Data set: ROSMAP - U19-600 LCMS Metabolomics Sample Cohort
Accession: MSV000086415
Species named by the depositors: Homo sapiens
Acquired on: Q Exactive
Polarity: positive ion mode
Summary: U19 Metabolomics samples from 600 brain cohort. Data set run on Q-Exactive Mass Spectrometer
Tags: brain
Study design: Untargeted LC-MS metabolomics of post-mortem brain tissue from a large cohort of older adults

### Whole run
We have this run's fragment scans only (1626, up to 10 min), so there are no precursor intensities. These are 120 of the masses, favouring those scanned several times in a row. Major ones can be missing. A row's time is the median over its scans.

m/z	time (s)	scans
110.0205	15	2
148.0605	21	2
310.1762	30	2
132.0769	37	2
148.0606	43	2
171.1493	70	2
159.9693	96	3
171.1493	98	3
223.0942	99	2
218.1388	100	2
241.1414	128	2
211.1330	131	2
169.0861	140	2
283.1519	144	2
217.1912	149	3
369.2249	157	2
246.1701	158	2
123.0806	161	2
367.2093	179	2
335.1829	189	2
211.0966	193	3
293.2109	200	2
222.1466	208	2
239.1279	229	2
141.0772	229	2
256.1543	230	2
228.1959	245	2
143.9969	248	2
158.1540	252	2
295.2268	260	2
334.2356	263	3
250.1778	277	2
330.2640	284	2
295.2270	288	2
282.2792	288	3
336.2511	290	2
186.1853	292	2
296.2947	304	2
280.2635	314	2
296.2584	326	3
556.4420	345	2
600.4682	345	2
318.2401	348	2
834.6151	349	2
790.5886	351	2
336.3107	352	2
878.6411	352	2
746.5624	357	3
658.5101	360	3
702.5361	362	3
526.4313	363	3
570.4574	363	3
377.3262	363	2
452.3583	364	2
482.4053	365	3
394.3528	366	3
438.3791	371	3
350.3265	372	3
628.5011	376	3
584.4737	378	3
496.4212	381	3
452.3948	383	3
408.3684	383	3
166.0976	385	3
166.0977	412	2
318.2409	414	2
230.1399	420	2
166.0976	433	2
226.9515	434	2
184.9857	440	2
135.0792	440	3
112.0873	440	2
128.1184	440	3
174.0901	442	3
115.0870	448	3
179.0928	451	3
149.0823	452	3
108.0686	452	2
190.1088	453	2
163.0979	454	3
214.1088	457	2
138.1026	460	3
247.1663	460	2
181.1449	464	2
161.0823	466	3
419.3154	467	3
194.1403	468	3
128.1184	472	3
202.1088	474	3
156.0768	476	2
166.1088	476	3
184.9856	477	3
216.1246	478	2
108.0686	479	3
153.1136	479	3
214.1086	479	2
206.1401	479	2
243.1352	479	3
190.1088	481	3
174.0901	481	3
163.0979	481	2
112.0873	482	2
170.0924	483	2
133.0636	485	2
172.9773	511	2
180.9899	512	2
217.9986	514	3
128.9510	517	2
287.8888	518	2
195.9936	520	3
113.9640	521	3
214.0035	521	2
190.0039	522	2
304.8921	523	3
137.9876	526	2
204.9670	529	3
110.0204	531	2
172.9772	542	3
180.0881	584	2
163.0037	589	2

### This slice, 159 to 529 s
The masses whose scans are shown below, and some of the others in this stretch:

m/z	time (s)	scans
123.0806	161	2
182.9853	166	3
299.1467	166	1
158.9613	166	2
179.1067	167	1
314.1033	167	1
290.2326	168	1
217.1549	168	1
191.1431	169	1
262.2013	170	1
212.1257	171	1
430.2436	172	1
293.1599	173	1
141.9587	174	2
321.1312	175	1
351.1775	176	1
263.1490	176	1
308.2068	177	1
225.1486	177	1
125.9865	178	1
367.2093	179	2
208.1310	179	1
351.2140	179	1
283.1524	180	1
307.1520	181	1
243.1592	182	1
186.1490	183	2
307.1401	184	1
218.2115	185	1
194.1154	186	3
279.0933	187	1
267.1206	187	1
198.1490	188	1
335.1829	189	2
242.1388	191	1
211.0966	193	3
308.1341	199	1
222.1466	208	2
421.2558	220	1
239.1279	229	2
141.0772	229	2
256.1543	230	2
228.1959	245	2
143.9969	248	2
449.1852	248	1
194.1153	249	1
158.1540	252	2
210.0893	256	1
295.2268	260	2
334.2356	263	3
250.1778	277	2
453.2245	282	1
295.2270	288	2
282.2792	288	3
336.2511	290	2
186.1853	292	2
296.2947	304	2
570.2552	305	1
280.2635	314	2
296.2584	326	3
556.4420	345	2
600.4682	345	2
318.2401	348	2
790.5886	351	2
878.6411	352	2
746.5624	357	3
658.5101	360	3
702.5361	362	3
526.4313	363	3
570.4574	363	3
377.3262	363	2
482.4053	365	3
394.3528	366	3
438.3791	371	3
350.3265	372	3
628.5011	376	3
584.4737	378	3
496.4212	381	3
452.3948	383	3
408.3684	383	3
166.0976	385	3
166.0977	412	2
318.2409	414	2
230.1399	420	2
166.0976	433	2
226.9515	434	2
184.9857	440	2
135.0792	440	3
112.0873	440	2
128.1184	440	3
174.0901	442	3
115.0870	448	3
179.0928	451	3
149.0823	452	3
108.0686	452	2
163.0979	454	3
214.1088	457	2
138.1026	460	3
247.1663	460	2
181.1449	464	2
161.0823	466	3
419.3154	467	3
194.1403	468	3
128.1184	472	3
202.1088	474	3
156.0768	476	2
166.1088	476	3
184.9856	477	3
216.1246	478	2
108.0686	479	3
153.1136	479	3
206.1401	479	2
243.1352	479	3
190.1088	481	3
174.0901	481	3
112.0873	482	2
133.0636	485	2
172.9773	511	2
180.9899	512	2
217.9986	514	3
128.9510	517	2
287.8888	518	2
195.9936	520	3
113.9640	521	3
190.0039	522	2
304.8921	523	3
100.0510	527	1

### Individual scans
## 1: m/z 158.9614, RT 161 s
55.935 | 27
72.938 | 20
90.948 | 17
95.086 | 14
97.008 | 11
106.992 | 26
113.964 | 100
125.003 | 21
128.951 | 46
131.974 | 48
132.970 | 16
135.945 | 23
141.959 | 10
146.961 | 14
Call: Likely salt cluster ion.

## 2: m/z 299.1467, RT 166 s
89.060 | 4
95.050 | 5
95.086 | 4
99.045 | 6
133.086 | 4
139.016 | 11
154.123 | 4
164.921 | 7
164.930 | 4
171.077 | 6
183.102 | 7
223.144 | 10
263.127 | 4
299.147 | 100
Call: Neutral losses: 2 H2O to 263.127. By mass alone: 154.123 C9H16NO+, 133.086 C6H13O3+, 99.045 C5H7O2+, 95.086 C7H11+, 95.050 C6H7O+, 89.060 C4H9O2+.

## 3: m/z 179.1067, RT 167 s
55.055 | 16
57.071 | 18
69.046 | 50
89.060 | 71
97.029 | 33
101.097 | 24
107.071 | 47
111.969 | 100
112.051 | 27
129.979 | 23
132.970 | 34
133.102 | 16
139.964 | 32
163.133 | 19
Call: Likely formula C11H14O2 ([M+H]+, ion C11H15O2+). Much of the strong signal is not assigned to this ion.

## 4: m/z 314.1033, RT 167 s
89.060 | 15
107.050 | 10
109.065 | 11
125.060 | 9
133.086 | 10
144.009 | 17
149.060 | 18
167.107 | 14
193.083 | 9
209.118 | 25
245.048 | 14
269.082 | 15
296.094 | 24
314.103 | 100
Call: Likely formula C12H21NO5S ([M+Na]+, ion C12H21NNaO5S+). Likely class: Carboxylic acids and derivatives. A better scan would help confirm this.
Assigned peaks: m/z 89.060 C4H9O2+; m/z 107.050 C7H7O+; m/z 109.065 C7H9O+; m/z 125.060 C7H9O2+; m/z 133.086 C6H13O3+; m/z 149.060 C9H9O2+; m/z 167.107 C10H15O2+; m/z 209.118 C12H17O3+; m/z 269.082 C11H18NaO4S+; m/z 296.094 C12H19NNaO4S+; m/z 314.103 C12H21NNaO5S+ precursor

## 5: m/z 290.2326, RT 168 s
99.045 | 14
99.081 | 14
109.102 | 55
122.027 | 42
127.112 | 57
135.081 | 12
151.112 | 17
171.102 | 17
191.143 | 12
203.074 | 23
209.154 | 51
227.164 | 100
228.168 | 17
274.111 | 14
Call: Likely formula C15H28O4 ([M+NH4]+, ion C15H32NO4+).
Assigned peaks: m/z 99.045 C5H7O2+; m/z 99.081 C6H11O+; m/z 109.102 C8H13+; m/z 127.112 C8H15O+; m/z 135.081 C9H11O+; m/z 151.112 C10H15O+; m/z 191.143 C13H19O+; m/z 209.154 C13H21O2+; m/z 227.164 C13H23O3+

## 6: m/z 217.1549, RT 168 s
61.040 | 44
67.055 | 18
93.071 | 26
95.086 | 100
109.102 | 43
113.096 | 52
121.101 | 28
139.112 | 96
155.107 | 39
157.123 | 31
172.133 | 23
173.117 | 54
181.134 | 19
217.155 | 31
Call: Composition C10H21N2O3+; not identified further. A better scan would help confirm this.
Assigned peaks: m/z 67.055 C5H7+; m/z 93.071 C7H9+; m/z 95.086 C7H11+; m/z 109.102 C8H13+; m/z 113.096 C7H13O+; m/z 121.101 C9H13+; m/z 139.112 C9H15O+; m/z 155.107 C9H15O2+; m/z 157.123 C9H17O2+; m/z 172.133 C9H18NO2+; m/z 173.117 C9H17O3+; m/z 181.134 C10H17N2O+; m/z 217.155 C10H21N2O3+ precursor

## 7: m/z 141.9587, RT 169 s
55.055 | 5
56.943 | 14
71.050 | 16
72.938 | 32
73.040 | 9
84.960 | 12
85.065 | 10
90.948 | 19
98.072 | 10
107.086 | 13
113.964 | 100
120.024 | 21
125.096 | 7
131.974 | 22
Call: Reads as iron adduct ion (FeC3H4NO2+).

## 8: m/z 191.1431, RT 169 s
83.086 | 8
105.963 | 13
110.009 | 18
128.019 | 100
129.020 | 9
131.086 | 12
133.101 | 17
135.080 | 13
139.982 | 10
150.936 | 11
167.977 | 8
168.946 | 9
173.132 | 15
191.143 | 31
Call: Composition C13H19O+; not identified further. Much of the strong signal is not assigned to this ion.

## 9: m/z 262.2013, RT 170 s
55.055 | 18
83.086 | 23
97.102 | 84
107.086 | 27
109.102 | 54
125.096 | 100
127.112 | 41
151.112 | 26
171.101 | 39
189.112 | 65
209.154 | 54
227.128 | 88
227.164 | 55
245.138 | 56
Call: Tentative composition C13H28NO4+.
Assigned peaks: m/z 55.055 C4H7+; m/z 83.086 C6H11+; m/z 97.102 C7H13+; m/z 107.086 C8H11+; m/z 109.102 C8H13+; m/z 125.096 C8H13O+; m/z 127.112 C8H15O+; m/z 151.112 C10H15O+; m/z 189.112 C9H17O4+; m/z 209.154 C13H21O2+; m/z 227.164 C13H23O3+

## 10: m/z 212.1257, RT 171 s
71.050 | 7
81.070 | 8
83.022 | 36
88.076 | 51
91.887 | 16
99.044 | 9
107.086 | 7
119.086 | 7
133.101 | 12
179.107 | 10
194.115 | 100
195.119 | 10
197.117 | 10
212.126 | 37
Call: Neutral losses: H2O to 194.115. By mass alone: 88.076 C4H10NO+.

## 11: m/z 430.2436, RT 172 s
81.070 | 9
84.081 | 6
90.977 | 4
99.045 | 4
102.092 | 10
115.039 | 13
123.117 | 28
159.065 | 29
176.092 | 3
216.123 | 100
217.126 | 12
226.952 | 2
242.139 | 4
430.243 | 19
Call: [M+H]+ of C21H35NO8, probably COC(=O)CCC(=O)OCCN1C(C)(C)CC(OC(=O)CCC(=O)OC)CC1(C)C. Likely class: Carboxylic acids and derivatives.
Possible structures for C21H35NO8 [M+H]+ (probability): COC(=O)CCC(=O)OCCN1C(C)(C)CC(OC(=O)CCC(=O)OC)CC1(C)C 77%; none of these 23%
Assigned peaks: m/z 81.070 C6H9+; m/z 84.081 C5H10N+ tetrahydropyridinium (piperidine type); m/z 99.045 C5H7O2+; m/z 102.092 C5H12NO+; m/z 115.039 C5H7O3+ (piece *C(=O)CCC(=O)OC); m/z 123.117 C9H15+; m/z 159.065 C7H11O4+ (piece *CCOC(=O)CCC(=O)OC); m/z 216.123 C10H18NO4+; m/z 242.139 C12H20NO4+; m/z 430.243 C21H36NO8+ precursor

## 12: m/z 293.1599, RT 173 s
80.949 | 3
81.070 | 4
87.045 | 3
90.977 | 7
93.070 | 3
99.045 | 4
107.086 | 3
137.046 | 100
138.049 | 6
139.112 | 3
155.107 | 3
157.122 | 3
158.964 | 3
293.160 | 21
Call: A weak lead: MG 10:1;O3, C13H24O7, [M+H]+. A better scan would help confirm this.
Assigned peaks: m/z 137.046 C4H9O5+; m/z 293.160 C13H25O7+ precursor

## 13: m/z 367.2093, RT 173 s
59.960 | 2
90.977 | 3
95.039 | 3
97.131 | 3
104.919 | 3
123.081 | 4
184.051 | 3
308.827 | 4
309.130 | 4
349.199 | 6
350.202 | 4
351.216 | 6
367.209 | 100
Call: Tentative composition C18H32NaO6+.

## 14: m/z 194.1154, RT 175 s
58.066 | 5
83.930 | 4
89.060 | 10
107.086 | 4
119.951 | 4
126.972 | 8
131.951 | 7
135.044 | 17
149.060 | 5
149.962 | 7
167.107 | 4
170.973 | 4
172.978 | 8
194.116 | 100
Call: Likely inorganic or metal-containing ion. A better scan would help confirm this.

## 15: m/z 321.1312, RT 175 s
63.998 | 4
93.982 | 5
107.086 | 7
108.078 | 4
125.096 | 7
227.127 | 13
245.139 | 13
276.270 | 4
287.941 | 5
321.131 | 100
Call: Tentative composition C15H22NaO6+. Another ion of the same compound would help confirm this.

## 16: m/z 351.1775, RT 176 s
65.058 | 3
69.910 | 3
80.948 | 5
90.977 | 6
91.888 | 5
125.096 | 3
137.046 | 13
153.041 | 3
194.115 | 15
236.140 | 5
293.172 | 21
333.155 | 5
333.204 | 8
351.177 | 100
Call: By mass alone: 137.046 C5H5N4O+, 125.096 C8H13O+.

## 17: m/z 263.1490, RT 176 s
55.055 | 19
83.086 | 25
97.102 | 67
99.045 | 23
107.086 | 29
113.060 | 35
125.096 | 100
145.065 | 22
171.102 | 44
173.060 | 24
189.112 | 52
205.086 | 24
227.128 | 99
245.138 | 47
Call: A weak lead: MG 9:1;O2, C12H22O6, [M+H]+.
Assigned peaks: m/z 55.055 C4H7+; m/z 83.086 C6H11+; m/z 97.102 C7H13+; m/z 99.045 C5H7O2+; m/z 107.086 C8H11+; m/z 113.060 C6H9O2+; m/z 125.096 C8H13O+; m/z 145.065 C10H9O+; m/z 171.102 C9H15O3+; m/z 189.112 C9H17O4+; m/z 227.128 C12H19O4+

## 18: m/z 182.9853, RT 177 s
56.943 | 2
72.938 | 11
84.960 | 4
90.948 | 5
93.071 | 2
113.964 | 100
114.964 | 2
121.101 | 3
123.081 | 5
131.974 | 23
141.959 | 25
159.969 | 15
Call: Likely inorganic or metal-containing ion.

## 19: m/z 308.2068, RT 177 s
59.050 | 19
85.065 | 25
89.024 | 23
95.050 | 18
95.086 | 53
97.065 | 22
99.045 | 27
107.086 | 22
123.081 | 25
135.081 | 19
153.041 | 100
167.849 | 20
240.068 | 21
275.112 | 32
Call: Tentative composition C14H30NO6+. A better scan would help confirm this.

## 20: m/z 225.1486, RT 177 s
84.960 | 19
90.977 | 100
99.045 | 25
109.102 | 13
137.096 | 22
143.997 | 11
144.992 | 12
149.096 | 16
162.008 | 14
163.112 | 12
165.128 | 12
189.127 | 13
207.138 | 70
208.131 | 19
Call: Likely formula C13H20O3 ([M+H]+, ion C13H21O3+).
Assigned peaks: m/z 99.045 C5H7O2+; m/z 109.102 C8H13+; m/z 137.096 C9H13O+; m/z 149.096 C10H13O+; m/z 163.112 C11H15O+; m/z 165.128 C11H17O+; m/z 189.127 C13H17O+; m/z 207.138 C13H19O2+

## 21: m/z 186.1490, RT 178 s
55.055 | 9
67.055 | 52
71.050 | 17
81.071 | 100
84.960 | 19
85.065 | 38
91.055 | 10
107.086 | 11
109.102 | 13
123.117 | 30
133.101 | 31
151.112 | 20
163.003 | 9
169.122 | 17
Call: Likely formula C10H16O2 ([M+NH4]+, ion C10H20NO2+).
Assigned peaks: m/z 55.055 C4H7+; m/z 67.055 C5H7+; m/z 71.050 C4H7O+; m/z 81.071 C6H9+; m/z 85.065 C5H9O+; m/z 91.055 C7H7+; m/z 107.086 C8H11+; m/z 109.102 C8H13+; m/z 123.117 C9H15+; m/z 133.101 C10H13+; m/z 151.112 C10H15O+; m/z 169.122 C10H17O2+

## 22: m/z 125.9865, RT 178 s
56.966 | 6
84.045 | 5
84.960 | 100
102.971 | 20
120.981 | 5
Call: Reads as calcium adduct ion (CaC3H4NO2+).

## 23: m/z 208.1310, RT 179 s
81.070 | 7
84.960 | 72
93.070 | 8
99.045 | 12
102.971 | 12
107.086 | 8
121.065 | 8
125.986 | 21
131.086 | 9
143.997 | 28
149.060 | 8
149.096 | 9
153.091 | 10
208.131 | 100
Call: By mass alone: 99.045 C5H7O2+, 81.070 C6H9+.

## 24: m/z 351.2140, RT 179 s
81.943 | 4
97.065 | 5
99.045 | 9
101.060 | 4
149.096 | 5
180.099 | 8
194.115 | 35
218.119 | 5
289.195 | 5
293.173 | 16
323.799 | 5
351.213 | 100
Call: Tentative composition C18H32NaO5+. Possibly formed in the source.
Assigned peaks: m/z 97.065 C6H9O+; m/z 99.045 C5H7O2+; m/z 101.060 C5H9O2+; m/z 149.096 C10H13O+; m/z 293.173 C15H26NaO4+; m/z 351.213 C18H32NaO5+ precursor

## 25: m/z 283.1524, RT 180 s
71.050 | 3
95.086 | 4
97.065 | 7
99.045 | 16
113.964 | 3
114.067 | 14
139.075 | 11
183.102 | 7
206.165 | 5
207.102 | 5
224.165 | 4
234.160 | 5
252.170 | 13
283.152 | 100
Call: By mass alone: 114.067 C4H8N3O+, 99.045 C5H7O2+, 97.065 C6H9O+, 95.086 C7H11+, 71.050 C4H7O+.

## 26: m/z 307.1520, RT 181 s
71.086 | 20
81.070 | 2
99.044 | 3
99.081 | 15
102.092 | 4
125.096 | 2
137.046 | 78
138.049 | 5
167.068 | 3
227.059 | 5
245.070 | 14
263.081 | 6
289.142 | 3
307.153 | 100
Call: Tentative composition C15H24NaO5+. A better scan would help confirm this.
Possible structures for C15H24O5 [M+Na]+ (probability): Dihydroartemisinin, CC1CCC2C(C)C(O)OC3OC4(C)CCC1C32OO4 14%; Merulin B, (rel)-, CC1(C)CCC(=O)C2(C)OOC3CC12CCC3(O)CO 4%; none of these 82%
Assigned peaks: m/z 71.086 C5H11+; m/z 99.081 C6H11O+; m/z 137.046 C4H9O5+; m/z 289.142 C15H22NaO4+; m/z 307.153 C15H24NaO5+ precursor

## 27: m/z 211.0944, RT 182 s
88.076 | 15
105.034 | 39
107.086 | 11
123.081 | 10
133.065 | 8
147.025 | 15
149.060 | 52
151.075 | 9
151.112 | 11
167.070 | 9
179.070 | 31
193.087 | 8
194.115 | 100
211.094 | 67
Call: Tentative composition C9H16NaO4+. A better scan would help confirm this.

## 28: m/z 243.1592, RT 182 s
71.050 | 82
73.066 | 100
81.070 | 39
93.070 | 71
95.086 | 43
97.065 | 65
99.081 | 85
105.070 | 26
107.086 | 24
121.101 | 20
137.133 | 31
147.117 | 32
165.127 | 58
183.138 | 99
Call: Likely formula C13H22O4 ([M+H]+, ion C13H23O4+).
Assigned peaks: m/z 71.050 C4H7O+; m/z 73.066 C4H9O+; m/z 81.070 C6H9+; m/z 93.070 C7H9+; m/z 95.086 C7H11+; m/z 97.065 C6H9O+; m/z 99.081 C6H11O+; m/z 105.070 C8H9+; m/z 107.086 C8H11+; m/z 121.101 C9H13+; m/z 137.133 C10H17+; m/z 147.117 C11H15+; m/z 165.127 C11H17O+; m/z 183.138 C11H19O2+

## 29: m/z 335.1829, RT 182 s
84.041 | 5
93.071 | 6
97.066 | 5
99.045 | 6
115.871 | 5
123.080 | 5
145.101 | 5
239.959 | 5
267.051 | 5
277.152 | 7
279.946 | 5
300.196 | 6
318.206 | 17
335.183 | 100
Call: Tentative composition C17H28NaO5+. A better scan would help confirm this.

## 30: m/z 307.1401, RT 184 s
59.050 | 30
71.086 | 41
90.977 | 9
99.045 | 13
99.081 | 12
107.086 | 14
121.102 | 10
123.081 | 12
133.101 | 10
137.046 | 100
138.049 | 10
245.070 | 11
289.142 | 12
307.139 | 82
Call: Tentative composition C13H23O8+. The call may need more than this one scan.
Assigned peaks: m/z 59.050 C3H7O+; m/z 71.086 C5H11+; m/z 99.045 C5H7O2+; m/z 99.081 C6H11O+; m/z 107.086 C8H11+; m/z 121.102 C9H13+; m/z 123.081 C8H11O+; m/z 133.101 C10H13+; m/z 137.046 C4H9O5+; m/z 307.139 C13H23O8+ precursor

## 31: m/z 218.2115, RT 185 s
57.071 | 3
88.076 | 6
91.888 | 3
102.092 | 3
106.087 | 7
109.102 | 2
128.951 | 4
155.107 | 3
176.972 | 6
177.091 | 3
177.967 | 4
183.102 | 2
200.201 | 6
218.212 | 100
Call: Composition C12H28NO2+; not identified further.

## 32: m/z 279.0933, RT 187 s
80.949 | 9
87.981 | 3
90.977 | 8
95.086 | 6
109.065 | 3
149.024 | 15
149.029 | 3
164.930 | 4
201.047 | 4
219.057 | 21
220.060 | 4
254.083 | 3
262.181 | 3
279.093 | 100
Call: Composition C18H16OP+; not identified further. A better scan would help confirm this.

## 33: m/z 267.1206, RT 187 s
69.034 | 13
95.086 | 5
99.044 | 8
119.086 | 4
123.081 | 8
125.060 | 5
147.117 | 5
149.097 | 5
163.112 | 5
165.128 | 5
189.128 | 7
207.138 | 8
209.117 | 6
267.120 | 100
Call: Likely formula C12H20O5 ([M+Na]+, ion C12H20NaO5+). A better scan would help confirm this.
Assigned peaks: m/z 69.034 C4H5O+; m/z 95.086 C7H11+; m/z 99.044 C5H7O2+; m/z 119.086 C9H11+; m/z 123.081 C8H11O+; m/z 125.060 C7H9O2+; m/z 147.117 C11H15+; m/z 149.097 C10H13O+; m/z 163.112 C11H15O+; m/z 165.128 C11H17O+; m/z 209.117 C12H17O3+; m/z 267.120 C12H20NaO5+ precursor

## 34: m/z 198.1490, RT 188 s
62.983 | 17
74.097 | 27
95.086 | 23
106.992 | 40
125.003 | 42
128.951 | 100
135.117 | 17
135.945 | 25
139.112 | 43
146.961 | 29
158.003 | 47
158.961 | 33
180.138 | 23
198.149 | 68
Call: Tentative composition C11H20NO2+. A better scan would help confirm this. Much of the strong signal is not assigned to this ion.

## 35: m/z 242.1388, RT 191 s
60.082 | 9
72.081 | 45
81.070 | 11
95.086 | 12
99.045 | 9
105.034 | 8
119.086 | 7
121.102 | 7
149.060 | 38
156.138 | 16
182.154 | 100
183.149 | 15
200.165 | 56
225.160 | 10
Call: Tentative composition C12H20NO4+.
Assigned peaks: m/z 60.082 C3H10N+; m/z 72.081 C4H10N+; m/z 81.070 C6H9+; m/z 95.086 C7H11+; m/z 99.045 C5H7O2+; m/z 105.034 C7H5O+; m/z 119.086 C9H11+; m/z 121.102 C9H13+; m/z 149.060 C9H9O2+; m/z 156.138 C9H18NO+

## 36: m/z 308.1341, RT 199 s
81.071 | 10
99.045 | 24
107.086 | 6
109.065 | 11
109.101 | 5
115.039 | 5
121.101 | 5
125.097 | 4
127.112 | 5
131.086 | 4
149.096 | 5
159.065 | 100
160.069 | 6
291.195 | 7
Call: Tentative composition C12H22NO8+.
Assigned peaks: m/z 81.071 C6H9+; m/z 99.045 C5H7O2+; m/z 107.086 C8H11+; m/z 109.065 C7H9O+; m/z 109.101 C8H13+; m/z 115.039 C5H7O3+; m/z 121.101 C9H13+; m/z 125.097 C8H13O+; m/z 127.112 C8H15O+; m/z 131.086 C10H11+; m/z 149.096 C10H13O+; m/z 159.065 C7H11O4+

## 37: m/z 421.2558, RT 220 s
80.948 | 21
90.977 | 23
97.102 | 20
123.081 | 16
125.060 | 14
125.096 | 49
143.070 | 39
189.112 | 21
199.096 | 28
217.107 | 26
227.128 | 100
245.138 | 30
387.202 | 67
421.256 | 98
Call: Tentative composition C20H33N6O4+. The call may need more than this one scan.
Possible structures for C20H32N6O4 [M+H]+ (probability): Val-Phe-Arg, CC(C)C(N)C(=O)NC(Cc1ccccc1)C(=O)NC(CCCN=C(N)N)C(=O)O 43%; none of these 57%
Assigned peaks: m/z 97.102 C7H13+; m/z 123.081 C8H11O+; m/z 125.060 C7H9O2+; m/z 125.096 C8H13O+; m/z 143.070 C7H11O3+; m/z 189.112 C9H17O4+; m/z 199.096 C10H15O4+; m/z 227.128 C12H19O4+; m/z 421.256 C20H33N6O4+ precursor

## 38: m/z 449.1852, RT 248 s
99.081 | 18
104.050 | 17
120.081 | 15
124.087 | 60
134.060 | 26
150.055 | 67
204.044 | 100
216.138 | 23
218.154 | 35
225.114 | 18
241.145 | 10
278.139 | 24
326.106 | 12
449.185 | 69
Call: Likely formula C21H28N4O5S ([M+H]+, ion C21H29N4O5S+).
Possible structures for C21H28N4O5S [M+H]+ (probability): CCCCCC(=O)CC(Nc1ccc(S(=O)(=O)Nc2nc(C)cc(C)n2)cc1)C(=O)O (in silico) 11%; none of these 89%
Assigned peaks: m/z 99.081 C6H11O+; m/z 104.050 C7H6N+; m/z 120.081 C8H10N+; m/z 124.087 C6H10N3+; m/z 134.060 C8H8NO+; m/z 150.055 C8H8NO2+; m/z 204.044 C6H10N3O3S+; m/z 216.138 C14H18NO+; m/z 218.154 C14H20NO+; m/z 278.139 C15H20NO4+; m/z 326.106 C13H18N4O4S+•; m/z 449.185 C21H29N4O5S+ precursor

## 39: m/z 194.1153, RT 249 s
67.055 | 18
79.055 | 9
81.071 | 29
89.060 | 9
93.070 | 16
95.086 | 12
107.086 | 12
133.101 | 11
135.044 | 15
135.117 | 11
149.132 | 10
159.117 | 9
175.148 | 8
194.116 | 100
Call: Composition C9H17NNaO2+; not identified further. Another ion of the same compound would help confirm this.
Assigned peaks: m/z 67.055 C5H7+; m/z 79.055 C6H7+; m/z 81.071 C6H9+; m/z 93.070 C7H9+; m/z 95.086 C7H11+; m/z 107.086 C8H11+; m/z 194.116 C9H17NNaO2+ precursor

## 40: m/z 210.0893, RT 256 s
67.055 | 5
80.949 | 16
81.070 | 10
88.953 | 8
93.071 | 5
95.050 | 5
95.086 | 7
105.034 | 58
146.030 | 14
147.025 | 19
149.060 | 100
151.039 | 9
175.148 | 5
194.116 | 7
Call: Composition C9H17KNO2+; not identified further. Another ion of the same compound would help confirm this.
Assigned peaks: m/z 67.055 C5H7+; m/z 81.070 C6H9+; m/z 93.071 C7H9+; m/z 95.050 C6H7O+; m/z 95.086 C7H11+

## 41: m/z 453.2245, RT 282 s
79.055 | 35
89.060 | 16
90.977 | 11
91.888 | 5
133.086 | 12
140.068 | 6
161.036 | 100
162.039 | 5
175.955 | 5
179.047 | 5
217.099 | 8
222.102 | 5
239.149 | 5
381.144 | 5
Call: By mass alone: 133.086 C6H13O3+, 89.060 C4H9O2+, 79.055 C6H7+.

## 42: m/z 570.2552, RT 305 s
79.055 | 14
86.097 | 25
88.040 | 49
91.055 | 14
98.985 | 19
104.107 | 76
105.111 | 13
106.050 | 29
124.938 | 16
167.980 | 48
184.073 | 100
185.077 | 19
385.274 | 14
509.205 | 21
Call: By mass alone: 106.050 C3H8NO3+, 104.107 C5H14NO+, 91.055 C7H7+, 88.040 C3H6NO2+, 86.097 C5H12N+, 79.055 C6H7+.

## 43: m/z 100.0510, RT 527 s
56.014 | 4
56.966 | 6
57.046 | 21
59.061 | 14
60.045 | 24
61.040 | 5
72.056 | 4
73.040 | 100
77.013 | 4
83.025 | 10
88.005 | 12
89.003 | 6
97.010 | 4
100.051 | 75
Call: Neutral losses: HCN to 73.040, HNCO to 57.046. By mass alone: 83.025 C3H3N2O+, 73.040 C2H5N2O+.

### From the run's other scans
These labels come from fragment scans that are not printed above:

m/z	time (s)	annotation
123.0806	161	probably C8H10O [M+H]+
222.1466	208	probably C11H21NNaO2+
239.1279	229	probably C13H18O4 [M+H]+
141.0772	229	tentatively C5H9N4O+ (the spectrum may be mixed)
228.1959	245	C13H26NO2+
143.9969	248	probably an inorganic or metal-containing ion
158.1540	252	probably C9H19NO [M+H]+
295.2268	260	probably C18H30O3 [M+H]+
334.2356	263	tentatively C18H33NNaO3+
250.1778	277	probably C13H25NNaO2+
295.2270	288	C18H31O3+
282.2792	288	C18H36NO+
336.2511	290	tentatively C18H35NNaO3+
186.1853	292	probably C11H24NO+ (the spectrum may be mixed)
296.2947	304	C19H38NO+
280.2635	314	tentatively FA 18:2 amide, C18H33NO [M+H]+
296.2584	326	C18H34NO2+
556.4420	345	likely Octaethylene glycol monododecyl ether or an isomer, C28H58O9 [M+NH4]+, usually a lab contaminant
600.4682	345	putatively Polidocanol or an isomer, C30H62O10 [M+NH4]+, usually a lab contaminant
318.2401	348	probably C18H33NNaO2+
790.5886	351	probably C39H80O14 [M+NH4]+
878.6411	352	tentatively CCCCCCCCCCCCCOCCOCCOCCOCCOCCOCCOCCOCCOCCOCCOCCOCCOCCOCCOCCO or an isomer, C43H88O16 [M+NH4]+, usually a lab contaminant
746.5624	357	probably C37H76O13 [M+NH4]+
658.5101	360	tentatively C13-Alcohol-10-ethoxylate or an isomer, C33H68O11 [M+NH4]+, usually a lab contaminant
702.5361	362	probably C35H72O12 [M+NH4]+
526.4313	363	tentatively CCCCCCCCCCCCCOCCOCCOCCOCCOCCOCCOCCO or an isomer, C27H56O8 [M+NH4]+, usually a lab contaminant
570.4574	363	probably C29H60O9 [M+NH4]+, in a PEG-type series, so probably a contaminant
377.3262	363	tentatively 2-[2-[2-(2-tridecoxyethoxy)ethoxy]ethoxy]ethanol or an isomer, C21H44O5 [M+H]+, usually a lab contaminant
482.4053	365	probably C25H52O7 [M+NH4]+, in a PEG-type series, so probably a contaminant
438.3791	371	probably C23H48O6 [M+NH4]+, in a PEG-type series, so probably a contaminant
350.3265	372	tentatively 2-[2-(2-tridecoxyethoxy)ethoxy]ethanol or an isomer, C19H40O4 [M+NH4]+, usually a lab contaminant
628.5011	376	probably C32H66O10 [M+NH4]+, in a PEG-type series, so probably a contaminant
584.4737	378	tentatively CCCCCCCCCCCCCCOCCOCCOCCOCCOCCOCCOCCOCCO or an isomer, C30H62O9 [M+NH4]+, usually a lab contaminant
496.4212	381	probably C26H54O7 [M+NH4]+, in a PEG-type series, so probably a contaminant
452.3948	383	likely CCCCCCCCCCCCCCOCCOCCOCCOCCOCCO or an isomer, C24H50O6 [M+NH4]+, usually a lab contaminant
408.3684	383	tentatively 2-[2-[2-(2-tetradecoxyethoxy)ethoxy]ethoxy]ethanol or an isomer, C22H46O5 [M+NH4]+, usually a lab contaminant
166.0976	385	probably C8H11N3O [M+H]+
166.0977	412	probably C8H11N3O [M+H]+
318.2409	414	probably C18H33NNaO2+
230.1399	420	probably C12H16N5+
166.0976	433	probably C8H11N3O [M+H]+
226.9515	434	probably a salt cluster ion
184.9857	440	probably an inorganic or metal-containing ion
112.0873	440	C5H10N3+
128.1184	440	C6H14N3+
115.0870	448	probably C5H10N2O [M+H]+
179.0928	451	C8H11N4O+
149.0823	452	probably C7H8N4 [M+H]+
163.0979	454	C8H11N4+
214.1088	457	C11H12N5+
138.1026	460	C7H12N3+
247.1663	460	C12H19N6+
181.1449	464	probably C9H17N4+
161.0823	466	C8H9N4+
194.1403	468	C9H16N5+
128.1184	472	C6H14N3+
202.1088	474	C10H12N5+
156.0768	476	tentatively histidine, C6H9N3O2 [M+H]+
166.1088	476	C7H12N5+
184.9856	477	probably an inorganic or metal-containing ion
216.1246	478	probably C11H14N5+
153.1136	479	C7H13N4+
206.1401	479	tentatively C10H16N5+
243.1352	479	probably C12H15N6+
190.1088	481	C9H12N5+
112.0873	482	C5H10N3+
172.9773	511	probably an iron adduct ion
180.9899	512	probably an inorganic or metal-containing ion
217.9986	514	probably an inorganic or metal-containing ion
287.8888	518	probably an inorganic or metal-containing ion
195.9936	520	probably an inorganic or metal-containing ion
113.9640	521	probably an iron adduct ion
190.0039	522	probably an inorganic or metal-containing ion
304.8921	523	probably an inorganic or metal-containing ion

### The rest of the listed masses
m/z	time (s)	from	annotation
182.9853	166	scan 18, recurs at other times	probably an inorganic or metal-containing ion (perhaps background, or a peak's tail)
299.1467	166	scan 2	unknown
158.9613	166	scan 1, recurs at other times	probably a salt cluster ion (perhaps background, or a peak's tail)
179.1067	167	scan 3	probably C11H14O2 [M+H]+ (the spectrum may be mixed)
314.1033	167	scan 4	probably C12H21NO5S [M+Na]+
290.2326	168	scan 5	probably C15H28O4 [M+NH4]+
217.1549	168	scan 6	probably C10H21N2O3+
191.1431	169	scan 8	probably C13H19O+ (the spectrum may be mixed)
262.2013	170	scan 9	tentatively C13H28NO4+
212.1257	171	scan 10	unknown
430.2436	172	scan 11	likely COC(=O)CCC(=O)OCCN1C(C)(C)CC(OC(=O)CCC(=O)OC)CC1(C)C, C21H35NO8 [M+H]+, usually a lab contaminant
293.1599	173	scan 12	tentatively MG 10:1;O3, C13H24O7 [M+H]+
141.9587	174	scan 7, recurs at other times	probably an iron adduct ion (perhaps background, or a peak's tail)
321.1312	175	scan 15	tentatively C15H22NaO6+
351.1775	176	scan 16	unknown
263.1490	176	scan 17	tentatively MG 9:1;O2, C12H22O6 [M+H]+
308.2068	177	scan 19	tentatively C14H30NO6+
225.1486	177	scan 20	probably C13H20O3 [M+H]+
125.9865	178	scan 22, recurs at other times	probably a calcium adduct ion (perhaps background, or a peak's tail)
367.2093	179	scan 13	tentatively C18H32NaO6+
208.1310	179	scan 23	unknown
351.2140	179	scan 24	tentatively C18H32NaO5+
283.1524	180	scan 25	unknown
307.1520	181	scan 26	tentatively C15H24NaO5+
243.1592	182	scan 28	probably C13H22O4 [M+H]+
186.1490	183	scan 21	probably C10H16O2 [M+NH4]+
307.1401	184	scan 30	tentatively C13H23O8+
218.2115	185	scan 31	probably C12H28NO2+
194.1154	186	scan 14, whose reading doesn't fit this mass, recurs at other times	unknown (perhaps background, or a peak's tail)
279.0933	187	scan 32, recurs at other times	probably C18H16OP+ (perhaps background, or a peak's tail)
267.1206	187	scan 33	probably C12H20O5 [M+Na]+
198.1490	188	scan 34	tentatively C11H20NO2+ (the spectrum may be mixed)
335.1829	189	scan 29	tentatively C17H28NaO5+
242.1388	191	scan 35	tentatively C12H20NO4+
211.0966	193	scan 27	tentatively C9H16NaO4+
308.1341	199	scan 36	tentatively C12H22NO8+
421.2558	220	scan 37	tentatively C20H33N6O4+
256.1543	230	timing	probably [M+NH4]+ of the molecule that gives 239.1279 (C13H18O4)
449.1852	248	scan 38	probably C21H28N4O5S [M+H]+
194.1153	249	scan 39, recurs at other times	probably C9H17NNaO2+ (perhaps background, or a peak's tail)
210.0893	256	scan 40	probably C9H17KNO2+
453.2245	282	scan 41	unknown
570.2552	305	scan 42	unknown
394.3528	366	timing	probably [M+NH4]+ of the molecule that gives 377.3262 (C21H44O5), usually a lab contaminant
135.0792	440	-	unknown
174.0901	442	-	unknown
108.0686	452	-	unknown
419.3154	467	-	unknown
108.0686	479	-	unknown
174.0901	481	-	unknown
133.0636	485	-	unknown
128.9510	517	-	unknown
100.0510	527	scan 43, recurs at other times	unknown (perhaps background, or a peak's tail)

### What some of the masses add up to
- At 229 s, 2 masses probably come from one molecule, C13H18O4: 239.1279 [M+H]+ and 256.1543 [M+NH4]+.
- At 363 s, 2 masses probably come from one molecule, tentatively 2-[2-[2-(2-tridecoxyethoxy)ethoxy]ethoxy]ethanol or an isomer (C21H44O5), usually a lab contaminant: 377.3262 [M+H]+ and 394.3528 [M+NH4]+.